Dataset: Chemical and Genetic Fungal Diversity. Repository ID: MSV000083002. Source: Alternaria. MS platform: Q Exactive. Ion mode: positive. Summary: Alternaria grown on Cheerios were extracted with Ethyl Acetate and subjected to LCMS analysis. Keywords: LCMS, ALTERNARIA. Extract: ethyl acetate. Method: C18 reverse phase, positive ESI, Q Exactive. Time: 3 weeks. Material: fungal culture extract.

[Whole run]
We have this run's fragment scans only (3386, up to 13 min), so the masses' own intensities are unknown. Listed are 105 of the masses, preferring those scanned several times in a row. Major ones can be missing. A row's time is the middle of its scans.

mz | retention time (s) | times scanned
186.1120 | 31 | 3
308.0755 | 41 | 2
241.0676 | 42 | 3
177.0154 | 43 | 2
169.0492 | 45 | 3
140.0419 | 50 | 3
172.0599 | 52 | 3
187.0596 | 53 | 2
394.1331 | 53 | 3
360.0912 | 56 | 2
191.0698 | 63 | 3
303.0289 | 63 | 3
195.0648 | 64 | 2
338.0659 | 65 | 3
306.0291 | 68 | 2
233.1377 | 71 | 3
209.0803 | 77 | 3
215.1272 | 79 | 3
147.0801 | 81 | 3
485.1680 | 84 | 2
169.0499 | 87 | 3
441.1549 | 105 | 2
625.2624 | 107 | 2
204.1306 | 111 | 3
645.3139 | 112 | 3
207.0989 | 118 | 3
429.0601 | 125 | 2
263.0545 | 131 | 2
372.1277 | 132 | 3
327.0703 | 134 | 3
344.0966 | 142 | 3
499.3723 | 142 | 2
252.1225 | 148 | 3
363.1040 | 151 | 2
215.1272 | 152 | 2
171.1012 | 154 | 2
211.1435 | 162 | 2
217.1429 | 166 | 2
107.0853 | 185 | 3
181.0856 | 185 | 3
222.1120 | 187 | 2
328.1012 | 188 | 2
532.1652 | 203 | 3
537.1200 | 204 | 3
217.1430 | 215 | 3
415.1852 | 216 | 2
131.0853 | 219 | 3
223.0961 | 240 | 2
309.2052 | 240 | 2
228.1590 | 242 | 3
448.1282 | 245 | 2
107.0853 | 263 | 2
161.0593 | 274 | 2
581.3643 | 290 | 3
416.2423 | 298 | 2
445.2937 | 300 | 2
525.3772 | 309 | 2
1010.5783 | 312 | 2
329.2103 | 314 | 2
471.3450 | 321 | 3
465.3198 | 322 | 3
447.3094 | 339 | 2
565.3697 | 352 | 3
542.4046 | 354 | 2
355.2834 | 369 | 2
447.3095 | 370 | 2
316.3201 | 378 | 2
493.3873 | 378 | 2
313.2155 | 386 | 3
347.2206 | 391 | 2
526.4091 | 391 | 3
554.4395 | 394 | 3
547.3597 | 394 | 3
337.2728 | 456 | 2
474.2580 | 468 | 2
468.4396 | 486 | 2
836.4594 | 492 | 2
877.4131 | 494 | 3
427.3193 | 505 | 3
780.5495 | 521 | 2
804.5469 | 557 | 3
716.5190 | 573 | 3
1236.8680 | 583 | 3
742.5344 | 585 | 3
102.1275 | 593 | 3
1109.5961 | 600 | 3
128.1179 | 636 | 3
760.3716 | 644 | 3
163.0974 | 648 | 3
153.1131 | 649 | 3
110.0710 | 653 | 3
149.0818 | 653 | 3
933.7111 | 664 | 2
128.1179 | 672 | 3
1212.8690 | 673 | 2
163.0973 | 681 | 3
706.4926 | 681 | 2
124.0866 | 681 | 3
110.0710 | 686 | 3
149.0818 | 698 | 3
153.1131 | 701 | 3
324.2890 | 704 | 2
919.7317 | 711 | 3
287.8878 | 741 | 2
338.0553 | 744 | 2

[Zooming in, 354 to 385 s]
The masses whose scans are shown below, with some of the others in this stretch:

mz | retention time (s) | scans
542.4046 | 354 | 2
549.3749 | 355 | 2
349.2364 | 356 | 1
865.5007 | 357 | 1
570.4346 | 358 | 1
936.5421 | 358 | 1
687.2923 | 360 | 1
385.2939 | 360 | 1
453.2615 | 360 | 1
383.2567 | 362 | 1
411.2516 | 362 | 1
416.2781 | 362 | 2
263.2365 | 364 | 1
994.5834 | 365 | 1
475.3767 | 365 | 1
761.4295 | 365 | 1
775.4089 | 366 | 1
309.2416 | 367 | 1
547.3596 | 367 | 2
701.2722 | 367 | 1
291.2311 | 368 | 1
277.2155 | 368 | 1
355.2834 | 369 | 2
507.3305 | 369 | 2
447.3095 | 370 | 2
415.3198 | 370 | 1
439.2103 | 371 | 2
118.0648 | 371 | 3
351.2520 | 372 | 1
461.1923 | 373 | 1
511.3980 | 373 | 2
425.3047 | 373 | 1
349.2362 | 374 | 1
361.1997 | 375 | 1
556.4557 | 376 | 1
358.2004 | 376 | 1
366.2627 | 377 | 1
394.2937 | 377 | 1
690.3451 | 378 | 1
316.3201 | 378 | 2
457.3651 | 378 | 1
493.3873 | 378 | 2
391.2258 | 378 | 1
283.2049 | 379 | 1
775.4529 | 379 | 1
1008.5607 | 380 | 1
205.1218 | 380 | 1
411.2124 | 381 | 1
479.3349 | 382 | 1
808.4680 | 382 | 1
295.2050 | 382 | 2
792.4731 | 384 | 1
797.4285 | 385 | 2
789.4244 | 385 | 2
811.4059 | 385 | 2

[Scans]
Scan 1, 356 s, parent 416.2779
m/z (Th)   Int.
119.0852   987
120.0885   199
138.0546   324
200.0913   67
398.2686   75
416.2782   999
C25H38NO4+; most likely C25H37NO4 as [M+H]+. No structure assigned.
Peak formulas, by exact mass:
119.0852 = C9H11+
138.0546 = C7H8NO2+
200.0913 = C9H14NO4+
398.2686 = C25H36NO3+
416.2782 = C25H38NO4+ precursor
Structure candidates for C25H37NO4 [M+H]+, most likely first:
21% CC1CC(C)C2C(C=CC(C3(C)OC3C)C2C(=O)C2=C(O)C(C(C)C)N(C)C2=O)C1
79% none of these

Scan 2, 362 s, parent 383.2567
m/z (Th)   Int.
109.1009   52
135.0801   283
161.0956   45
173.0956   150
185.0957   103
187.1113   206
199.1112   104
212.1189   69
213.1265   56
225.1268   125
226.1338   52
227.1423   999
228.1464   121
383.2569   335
Composition C25H35O3+; not identified further.
Peak formulas, by exact mass:
109.1009 = C8H13+
135.0801 = C9H11O+
161.0956 = C11H13O+
173.0956 = C12H13O+
185.0957 = C13H13O+
187.1113 = C13H15O+
199.1112 = C14H15O+
213.1265 = C15H17O+
225.1268 = C16H17O+
227.1423 = C16H19O+
383.2569 = C25H35O3+ precursor

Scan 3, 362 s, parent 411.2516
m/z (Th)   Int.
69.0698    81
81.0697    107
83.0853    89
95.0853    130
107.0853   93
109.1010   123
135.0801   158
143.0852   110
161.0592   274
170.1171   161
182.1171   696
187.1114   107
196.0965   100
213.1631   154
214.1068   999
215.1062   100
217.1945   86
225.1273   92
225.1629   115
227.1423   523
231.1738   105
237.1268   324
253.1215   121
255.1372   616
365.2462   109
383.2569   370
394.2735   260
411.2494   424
Tentative composition C26H35O4+.
Peak formulas, by exact mass:
69.0698 = C5H9+
81.0697 = C6H9+
83.0853 = C6H11+
95.0853 = C7H11+
107.0853 = C8H11+
109.1010 = C8H13+
135.0801 = C9H11O+
143.0852 = C11H11+
161.0592 = C10H9O2+
187.1114 = C13H15O+
213.1631 = C16H21+
215.1062 = C14H15O2+
217.1945 = C16H25+
225.1273 = C16H17O+
225.1629 = C17H21+
227.1423 = C16H19O+
231.1738 = C16H23O+
237.1268 = C17H17O+
253.1215 = C17H17O2+
255.1372 = C17H19O2+
365.2462 = C25H33O2+
383.2569 = C25H35O3+
411.2494 = C26H35O4+ precursor

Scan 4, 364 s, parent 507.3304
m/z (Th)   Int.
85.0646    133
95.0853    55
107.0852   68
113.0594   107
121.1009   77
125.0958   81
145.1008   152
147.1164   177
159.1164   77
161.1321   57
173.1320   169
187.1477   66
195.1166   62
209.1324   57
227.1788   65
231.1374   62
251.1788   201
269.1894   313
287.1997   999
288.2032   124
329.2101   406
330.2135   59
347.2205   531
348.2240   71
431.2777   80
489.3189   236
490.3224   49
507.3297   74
Composition C29H47O7+; not identified further.
Peak formulas, by exact mass:
85.0646 = C5H9O+
95.0853 = C7H11+
107.0852 = C8H11+
113.0594 = C6H9O2+
125.0958 = C8H13O+
145.1008 = C11H13+
147.1164 = C11H15+
159.1164 = C12H15+
161.1321 = C12H17+
173.1320 = C13H17+
187.1477 = C14H19+
195.1166 = C15H15+
209.1324 = C16H17+
227.1788 = C17H23+
231.1374 = C15H19O2+
251.1788 = C19H23+
269.1894 = C19H25O+
287.1997 = C19H27O2+
329.2101 = C21H29O3+
347.2205 = C21H31O4+
431.2777 = C26H39O5+
489.3189 = C29H45O6+
507.3297 = C29H47O7+ precursor

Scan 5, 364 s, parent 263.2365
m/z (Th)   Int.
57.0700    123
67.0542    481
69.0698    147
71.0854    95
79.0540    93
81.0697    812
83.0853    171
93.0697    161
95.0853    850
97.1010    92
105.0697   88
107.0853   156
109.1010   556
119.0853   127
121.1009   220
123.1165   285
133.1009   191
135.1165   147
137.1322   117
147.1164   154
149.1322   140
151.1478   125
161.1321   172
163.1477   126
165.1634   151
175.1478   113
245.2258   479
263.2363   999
Composition C18H31O+; not identified further. Likely class: Fatty Acyls.
Peak formulas, by exact mass:
57.0700 = C4H9+
67.0542 = C5H7+
69.0698 = C5H9+
71.0854 = C5H11+
79.0540 = C6H7+
81.0697 = C6H9+
83.0853 = C6H11+
93.0697 = C7H9+
95.0853 = C7H11+
97.1010 = C7H13+
105.0697 = C8H9+
107.0853 = C8H11+
109.1010 = C8H13+
119.0853 = C9H11+
123.1165 = C9H15+
133.1009 = C10H13+
135.1165 = C10H15+
137.1322 = C10H17+
147.1164 = C11H15+
149.1322 = C11H17+
151.1478 = C11H19+
161.1321 = C12H17+
163.1477 = C12H19+
165.1634 = C12H21+
175.1478 = C13H19+
245.2258 = C18H29+
263.2363 = C18H31O+ precursor

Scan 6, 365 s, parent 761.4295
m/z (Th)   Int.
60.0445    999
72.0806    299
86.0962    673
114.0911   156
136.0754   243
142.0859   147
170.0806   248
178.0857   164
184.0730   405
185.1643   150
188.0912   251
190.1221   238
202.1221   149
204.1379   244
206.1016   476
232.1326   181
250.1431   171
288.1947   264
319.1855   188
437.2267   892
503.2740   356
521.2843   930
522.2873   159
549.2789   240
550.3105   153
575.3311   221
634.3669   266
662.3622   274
Small ions: 170.0806 C8H12NO3+, 142.0859 C7H12NO2+, 136.0754 C8H10NO+, 114.0911 C6H12NO+, 86.0962 C5H12N+, 72.0806 C4H10N+, 60.0445 C2H6NO+.

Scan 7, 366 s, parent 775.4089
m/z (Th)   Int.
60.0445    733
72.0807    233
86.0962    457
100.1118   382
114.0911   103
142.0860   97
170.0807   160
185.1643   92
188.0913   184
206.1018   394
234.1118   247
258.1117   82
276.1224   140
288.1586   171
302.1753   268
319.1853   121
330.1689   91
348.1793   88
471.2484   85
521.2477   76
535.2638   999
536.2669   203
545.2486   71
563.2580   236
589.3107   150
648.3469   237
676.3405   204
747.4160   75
Small ions: 170.0807 C8H12NO3+, 142.0860 C7H12NO2+, 114.0911 C6H12NO+, 100.1118 C6H14N+, 86.0962 C5H12N+, 72.0807 C4H10N+, 60.0445 C2H6NO+.

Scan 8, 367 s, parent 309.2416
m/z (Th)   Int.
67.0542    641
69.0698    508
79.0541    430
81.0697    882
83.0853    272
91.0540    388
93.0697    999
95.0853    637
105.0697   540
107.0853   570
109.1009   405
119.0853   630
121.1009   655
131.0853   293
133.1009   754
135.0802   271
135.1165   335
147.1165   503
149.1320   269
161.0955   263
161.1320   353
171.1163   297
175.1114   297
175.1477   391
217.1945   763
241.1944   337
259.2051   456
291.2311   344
Level 3: related to FA 20:3, with +O -CH2 (+1.9793 Da). Formula C19H32O3, [M+H]+. The formula is firmer than the structure.
Peak formulas, by exact mass:
67.0542 = C5H7+
69.0698 = C5H9+
79.0541 = C6H7+
81.0697 = C6H9+
83.0853 = C6H11+
91.0540 = C7H7+
93.0697 = C7H9+
95.0853 = C7H11+
105.0697 = C8H9+
107.0853 = C8H11+
109.1009 = C8H13+
119.0853 = C9H11+
131.0853 = C10H11+
133.1009 = C10H13+
135.0802 = C9H11O+
135.1165 = C10H15+
147.1165 = C11H15+
149.1320 = C11H17+
161.0955 = C11H13O+
175.1477 = C13H19+
291.2311 = C19H31O2+

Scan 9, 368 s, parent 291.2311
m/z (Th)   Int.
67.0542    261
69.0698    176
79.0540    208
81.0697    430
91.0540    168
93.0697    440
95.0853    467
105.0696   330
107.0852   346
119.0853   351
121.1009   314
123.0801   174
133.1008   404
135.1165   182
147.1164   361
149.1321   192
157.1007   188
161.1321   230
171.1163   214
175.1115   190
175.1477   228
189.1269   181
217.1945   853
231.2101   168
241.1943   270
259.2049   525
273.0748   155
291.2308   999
Comes out with scan 8, and together they fit one molecule, C19H32O3, as [M+H]+ there and [M+H-H2O]+ here. The ion is then C19H31O2+.
Peak formulas, by exact mass:
67.0542 = C5H7+
69.0698 = C5H9+
79.0540 = C6H7+
81.0697 = C6H9+
91.0540 = C7H7+
93.0697 = C7H9+
95.0853 = C7H11+
105.0696 = C8H9+
107.0852 = C8H11+
119.0853 = C9H11+
123.0801 = C8H11O+
133.1008 = C10H13+
135.1165 = C10H15+
147.1164 = C11H15+
149.1321 = C11H17+
157.1007 = C12H13+
161.1321 = C12H17+
175.1115 = C12H15O+
175.1477 = C13H19+
189.1269 = C13H17O+
217.1945 = C16H25+
231.2101 = C17H27+
241.1943 = C18H25+
259.2049 = C18H27O+
291.2308 = C19H31O2+ precursor

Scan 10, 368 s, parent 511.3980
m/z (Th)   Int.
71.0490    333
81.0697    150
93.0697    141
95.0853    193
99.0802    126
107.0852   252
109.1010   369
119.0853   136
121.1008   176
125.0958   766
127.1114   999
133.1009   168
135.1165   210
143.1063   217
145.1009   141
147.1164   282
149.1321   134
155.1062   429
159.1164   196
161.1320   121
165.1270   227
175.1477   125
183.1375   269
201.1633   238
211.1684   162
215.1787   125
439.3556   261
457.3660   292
C30H55O6+; most likely C30H54O6 as [M+H]+. No structure assigned.
Peak formulas, by exact mass:
71.0490 = C4H7O+
81.0697 = C6H9+
93.0697 = C7H9+
95.0853 = C7H11+
99.0802 = C6H11O+
107.0852 = C8H11+
109.1010 = C8H13+
119.0853 = C9H11+
125.0958 = C8H13O+
127.1114 = C8H15O+
133.1009 = C10H13+
135.1165 = C10H15+
143.1063 = C8H15O2+
145.1009 = C11H13+
147.1164 = C11H15+
149.1321 = C11H17+
155.1062 = C9H15O2+
159.1164 = C12H15+
161.1320 = C12H17+
165.1270 = C11H17O+
175.1477 = C13H19+
183.1375 = C11H19O2+
201.1633 = C15H21+
211.1684 = C13H23O2+
215.1787 = C16H23+
439.3556 = C30H47O2+
457.3660 = C30H49O3+

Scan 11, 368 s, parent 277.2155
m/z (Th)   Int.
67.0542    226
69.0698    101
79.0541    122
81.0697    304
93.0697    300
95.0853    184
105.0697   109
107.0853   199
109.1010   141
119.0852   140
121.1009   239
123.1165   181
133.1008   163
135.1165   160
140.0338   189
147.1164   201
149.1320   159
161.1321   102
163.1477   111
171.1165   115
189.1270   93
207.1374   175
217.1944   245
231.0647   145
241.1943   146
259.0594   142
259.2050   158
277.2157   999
Composition C18H29O2+; not identified further. Possibly formed in the source.
Peak formulas, by exact mass:
67.0542 = C5H7+
69.0698 = C5H9+
79.0541 = C6H7+
81.0697 = C6H9+
93.0697 = C7H9+
95.0853 = C7H11+
105.0697 = C8H9+
107.0853 = C8H11+
109.1010 = C8H13+
119.0852 = C9H11+
123.1165 = C9H15+
133.1008 = C10H13+
135.1165 = C10H15+
147.1164 = C11H15+
149.1320 = C11H17+
161.1321 = C12H17+
163.1477 = C12H19+
189.1270 = C13H17O+
207.1374 = C13H19O2+
217.1944 = C16H25+
241.1943 = C18H25+
259.2050 = C18H27O+
277.2157 = C18H29O2+ precursor

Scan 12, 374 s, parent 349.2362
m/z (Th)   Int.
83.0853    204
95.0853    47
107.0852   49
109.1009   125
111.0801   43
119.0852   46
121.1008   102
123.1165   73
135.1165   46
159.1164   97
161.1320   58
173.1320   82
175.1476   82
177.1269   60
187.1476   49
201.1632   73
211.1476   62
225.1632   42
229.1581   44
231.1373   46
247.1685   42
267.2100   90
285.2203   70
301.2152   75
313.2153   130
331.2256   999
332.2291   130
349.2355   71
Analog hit: aphidicolin | CC1(CO)C(O)CCC2(C)C1CCC1CC3CC12CCC3(O)CO | [M+H-H2O]+ | delta +27.9949 | +CO. That gives C21H33O4+. Treat the relationship as a lead only.
Peak formulas, by exact mass:
95.0853 = C7H11+
107.0852 = C8H11+
109.1009 = C8H13+
119.0852 = C9H11+
123.1165 = C9H15+
135.1165 = C10H15+
159.1164 = C12H15+
161.1320 = C12H17+
173.1320 = C13H17+
175.1476 = C13H19+
177.1269 = C12H17O+
187.1476 = C14H19+
201.1632 = C15H21+
229.1581 = C16H21O+
231.1373 = C15H19O2+
267.2100 = C20H27+
285.2203 = C20H29O+
301.2152 = C20H29O2+
313.2153 = C21H29O2+
331.2256 = C21H31O3+
349.2355 = C21H33O4+ precursor

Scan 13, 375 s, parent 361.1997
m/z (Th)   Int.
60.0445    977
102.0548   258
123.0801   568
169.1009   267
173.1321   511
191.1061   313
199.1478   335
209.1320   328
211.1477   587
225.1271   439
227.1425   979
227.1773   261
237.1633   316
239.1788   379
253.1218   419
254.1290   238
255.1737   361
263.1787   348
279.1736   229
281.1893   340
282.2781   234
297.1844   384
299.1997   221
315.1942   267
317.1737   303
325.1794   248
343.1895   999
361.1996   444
C21H29O5+; most likely C21H28O5 as [M+H]+. No structure assigned.
Peak formulas, by exact mass:
123.0801 = C8H11O+
169.1009 = C13H13+
173.1321 = C13H17+
191.1061 = C12H15O2+
199.1478 = C15H19+
209.1320 = C16H17+
211.1477 = C16H19+
225.1271 = C16H17O+
227.1425 = C16H19O+
237.1633 = C18H21+
239.1788 = C18H23+
254.1290 = C17H18O2+•
255.1737 = C18H23O+
263.1787 = C20H23+
279.1736 = C20H23O+
281.1893 = C20H25O+
297.1844 = C20H25O2+
299.1997 = C20H27O2+
315.1942 = C20H27O3+
317.1737 = C19H25O4+
325.1794 = C21H25O3+
343.1895 = C21H27O4+
361.1996 = C21H29O5+ precursor

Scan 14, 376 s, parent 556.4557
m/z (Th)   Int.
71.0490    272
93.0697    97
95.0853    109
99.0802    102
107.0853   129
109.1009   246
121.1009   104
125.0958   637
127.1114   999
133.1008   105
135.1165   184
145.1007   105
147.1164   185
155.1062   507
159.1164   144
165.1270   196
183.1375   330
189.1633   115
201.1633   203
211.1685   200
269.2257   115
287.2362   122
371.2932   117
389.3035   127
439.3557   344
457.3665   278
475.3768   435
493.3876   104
Candidate ion formulas, none certain: C32H62NO6+, score 0.83. The first would be C32H58O6 as [M+NH4]+. Under C32H62NO6+: peaks explained: 493.3876 C30H53O5+, 475.3768 C30H51O4+, 457.3665 C30H49O3+, 439.3557 C30H47O2+, 287.2362 C20H31O+, 269.2257 C20H29+, 211.1685 C13H23O2+, 201.1633 C15H21+, 189.1633 C14H21+, 183.1375 C11H19O2+, 165.1270 C11H17O+, 159.1164 C12H15+, 155.1062 C9H15O2+, 147.1164 C11H15+, 145.1007 C11H13+, 135.1165 C10H15+, 133.1008 C10H13+, 127.1114 C8H15O+, 125.0958 C8H13O+, 109.1009 C8H13+, 107.0853 C8H11+, 99.0802 C6H11O+, 95.0853 C7H11+, 93.0697 C7H9+, 71.0490 C4H7O+.

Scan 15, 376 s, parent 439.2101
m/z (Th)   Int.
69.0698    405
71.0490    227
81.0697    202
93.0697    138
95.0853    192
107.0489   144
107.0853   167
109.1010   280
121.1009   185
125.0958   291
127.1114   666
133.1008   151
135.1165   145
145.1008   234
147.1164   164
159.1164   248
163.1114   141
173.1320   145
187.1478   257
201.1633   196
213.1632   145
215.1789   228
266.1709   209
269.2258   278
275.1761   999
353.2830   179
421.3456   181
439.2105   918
C26H31O6+; most likely C26H30O6 as [M+H]+. No structure assigned. A better scan would help confirm this.
Peak formulas, by exact mass:
69.0698 = C5H9+
71.0490 = C4H7O+
81.0697 = C6H9+
93.0697 = C7H9+
95.0853 = C7H11+
107.0489 = C7H7O+
107.0853 = C8H11+
109.1010 = C8H13+
125.0958 = C8H13O+
127.1114 = C8H15O+
133.1008 = C10H13+
135.1165 = C10H15+
145.1008 = C11H13+
147.1164 = C11H15+
159.1164 = C12H15+
163.1114 = C11H15O+
173.1320 = C13H17+
187.1478 = C14H19+
201.1633 = C15H21+
213.1632 = C16H21+
215.1789 = C16H23+
439.2105 = C26H31O6+ precursor

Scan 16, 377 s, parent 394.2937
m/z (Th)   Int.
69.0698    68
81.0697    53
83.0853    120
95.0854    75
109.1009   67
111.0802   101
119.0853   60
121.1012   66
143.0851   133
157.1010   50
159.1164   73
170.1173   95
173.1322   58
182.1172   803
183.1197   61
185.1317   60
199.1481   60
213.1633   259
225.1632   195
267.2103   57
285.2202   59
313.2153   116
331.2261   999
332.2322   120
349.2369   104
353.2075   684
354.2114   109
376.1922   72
Tentative composition C23H40NO4+.
Peak formulas, by exact mass:
69.0698 = C5H9+
81.0697 = C6H9+
83.0853 = C6H11+
95.0854 = C7H11+
109.1009 = C8H13+
111.0802 = C7H11O+
119.0853 = C9H11+
143.0851 = C11H11+
157.1010 = C12H13+
159.1164 = C12H15+
170.1173 = C9H16NO2+
173.1322 = C13H17+
182.1172 = C10H16NO2+
185.1317 = C14H17+
199.1481 = C15H19+
213.1633 = C16H21+
267.2103 = C20H27+
285.2202 = C20H29O+
313.2153 = C21H29O2+
331.2261 = C21H31O3+
349.2369 = C21H33O4+

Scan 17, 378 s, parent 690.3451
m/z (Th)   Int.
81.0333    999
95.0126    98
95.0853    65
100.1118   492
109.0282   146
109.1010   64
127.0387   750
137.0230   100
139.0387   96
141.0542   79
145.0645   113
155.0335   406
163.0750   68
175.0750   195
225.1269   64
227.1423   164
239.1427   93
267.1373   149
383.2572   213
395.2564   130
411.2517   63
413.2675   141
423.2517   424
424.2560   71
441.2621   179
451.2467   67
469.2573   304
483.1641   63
Small ions: 155.0335 C7H7O4+, 141.0542 C7H9O3+, 139.0387 C7H7O3+, 127.0387 C6H7O3+, 109.1010 C8H13+, 109.0282 C6H5O2+, 100.1118 C6H14N+, 95.0853 C7H11+, 95.0126 C5H3O2+, 81.0333 C5H5O+. Candidate ion formulas, none certain: C36H52NO12+, score 0.16.

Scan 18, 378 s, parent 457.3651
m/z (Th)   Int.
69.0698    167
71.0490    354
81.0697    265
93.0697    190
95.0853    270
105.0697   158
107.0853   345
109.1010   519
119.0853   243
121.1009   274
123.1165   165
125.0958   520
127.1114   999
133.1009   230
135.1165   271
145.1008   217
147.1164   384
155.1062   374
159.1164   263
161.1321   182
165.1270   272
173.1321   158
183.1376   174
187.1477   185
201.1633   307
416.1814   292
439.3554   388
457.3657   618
Composition C30H49O3+; not identified further.
Peak formulas, by exact mass:
69.0698 = C5H9+
71.0490 = C4H7O+
81.0697 = C6H9+
93.0697 = C7H9+
95.0853 = C7H11+
105.0697 = C8H9+
107.0853 = C8H11+
109.1010 = C8H13+
119.0853 = C9H11+
123.1165 = C9H15+
125.0958 = C8H13O+
127.1114 = C8H15O+
133.1009 = C10H13+
135.1165 = C10H15+
145.1008 = C11H13+
147.1164 = C11H15+
155.1062 = C9H15O2+
159.1164 = C12H15+
161.1321 = C12H17+
165.1270 = C11H17O+
173.1321 = C13H17+
183.1376 = C11H19O2+
187.1477 = C14H19+
201.1633 = C15H21+
439.3554 = C30H47O2+
457.3657 = C30H49O3+ precursor

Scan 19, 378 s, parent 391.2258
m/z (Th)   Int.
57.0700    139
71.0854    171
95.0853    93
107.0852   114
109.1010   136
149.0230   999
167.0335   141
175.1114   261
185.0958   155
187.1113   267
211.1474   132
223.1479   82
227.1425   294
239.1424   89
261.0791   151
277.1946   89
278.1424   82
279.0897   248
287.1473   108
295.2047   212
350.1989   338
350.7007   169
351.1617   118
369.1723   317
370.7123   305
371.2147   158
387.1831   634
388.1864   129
Small ions: 109.1010 C8H13+, 107.0852 C8H11+, 95.0853 C7H11+, 71.0854 C5H11+, 57.0700 C4H9+.

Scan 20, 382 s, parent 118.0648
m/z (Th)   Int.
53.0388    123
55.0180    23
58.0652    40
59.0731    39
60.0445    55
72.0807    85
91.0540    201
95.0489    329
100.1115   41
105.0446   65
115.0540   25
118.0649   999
Composition C8H8N+; not identified further. A better scan would help confirm this.

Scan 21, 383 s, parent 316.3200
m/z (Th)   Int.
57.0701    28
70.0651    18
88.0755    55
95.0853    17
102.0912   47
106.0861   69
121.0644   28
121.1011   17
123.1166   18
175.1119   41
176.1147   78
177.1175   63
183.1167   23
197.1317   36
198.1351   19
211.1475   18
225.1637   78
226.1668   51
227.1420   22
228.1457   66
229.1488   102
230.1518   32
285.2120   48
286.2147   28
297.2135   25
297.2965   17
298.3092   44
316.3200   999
Composition C19H42NO2+; not identified further. A better scan would help confirm this.

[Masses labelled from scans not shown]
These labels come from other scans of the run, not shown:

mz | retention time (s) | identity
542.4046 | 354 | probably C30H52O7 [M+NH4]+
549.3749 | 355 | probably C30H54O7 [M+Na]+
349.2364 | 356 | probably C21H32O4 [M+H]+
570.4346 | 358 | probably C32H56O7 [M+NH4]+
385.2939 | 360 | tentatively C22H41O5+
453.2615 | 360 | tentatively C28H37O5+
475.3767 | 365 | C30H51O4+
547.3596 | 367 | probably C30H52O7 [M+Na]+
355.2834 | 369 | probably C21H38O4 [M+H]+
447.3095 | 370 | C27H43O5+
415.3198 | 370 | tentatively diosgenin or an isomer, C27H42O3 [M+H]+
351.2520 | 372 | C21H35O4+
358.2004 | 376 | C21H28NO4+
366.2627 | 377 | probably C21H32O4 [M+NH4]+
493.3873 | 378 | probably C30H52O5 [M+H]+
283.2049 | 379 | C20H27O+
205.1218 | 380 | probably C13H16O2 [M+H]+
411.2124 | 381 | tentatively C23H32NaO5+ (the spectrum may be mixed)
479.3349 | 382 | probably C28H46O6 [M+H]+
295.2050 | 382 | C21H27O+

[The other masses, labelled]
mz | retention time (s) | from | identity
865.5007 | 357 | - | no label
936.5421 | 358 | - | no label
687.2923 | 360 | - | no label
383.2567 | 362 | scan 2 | C25H35O3+
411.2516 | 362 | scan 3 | tentatively C26H35O4+
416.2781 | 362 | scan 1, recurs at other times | probably C25H37NO4 [M+H]+ (perhaps background, or a peak's tail)
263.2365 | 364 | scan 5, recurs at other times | C18H31O+ (perhaps background, or a peak's tail)
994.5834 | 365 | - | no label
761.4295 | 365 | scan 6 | no label
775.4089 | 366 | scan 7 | no label
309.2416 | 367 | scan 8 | probably C19H32O3 [M+H]+
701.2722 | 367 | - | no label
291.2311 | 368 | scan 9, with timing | probably [M+H-H2O]+ of the molecule that gives 309.2416 (C19H32O3)
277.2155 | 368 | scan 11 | C18H29O2+
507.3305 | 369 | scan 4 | C29H47O7+
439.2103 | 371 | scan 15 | probably C26H30O6 [M+H]+
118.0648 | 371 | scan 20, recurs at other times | probably C8H8N+ (perhaps background, or a peak's tail)
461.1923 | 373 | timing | probably [M+Na]+ of the molecule that gives 439.2103 (C26H30O6)
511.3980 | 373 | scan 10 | probably C30H54O6 [M+H]+
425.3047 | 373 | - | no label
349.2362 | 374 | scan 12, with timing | probably [M+H]+ of the molecule that gives 366.2627 (C21H32O4)
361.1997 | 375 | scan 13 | probably C21H28O5 [M+H]+
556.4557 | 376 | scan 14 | no label
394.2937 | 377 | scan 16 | tentatively C23H40NO4+
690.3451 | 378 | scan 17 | no label
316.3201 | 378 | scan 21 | probably C19H42NO2+
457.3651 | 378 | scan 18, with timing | probably [M+H-2H2O]+ of the molecule that gives 493.3873 (C30H52O5)
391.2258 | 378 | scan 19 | no label
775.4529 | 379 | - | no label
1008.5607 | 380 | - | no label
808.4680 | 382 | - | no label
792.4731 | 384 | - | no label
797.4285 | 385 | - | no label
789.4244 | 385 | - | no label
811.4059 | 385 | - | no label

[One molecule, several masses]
- At 367 s, 2 masses probably come from one molecule, C19H32O3: 309.2416 [M+H]+ and 291.2311 [M+H-H2O]+.
- At 371 s, 2 masses probably come from one molecule, C26H30O6: 439.2103 [M+H]+ and 461.1923 [M+Na]+.
- At 377 s, 2 masses probably come from one molecule, C21H32O4: 366.2627 [M+NH4]+ and 349.2362 [M+H]+.
- At 378 s, 2 masses probably come from one molecule, C30H52O5: 493.3873 [M+H]+ and 457.3651 [M+H-2H2O]+.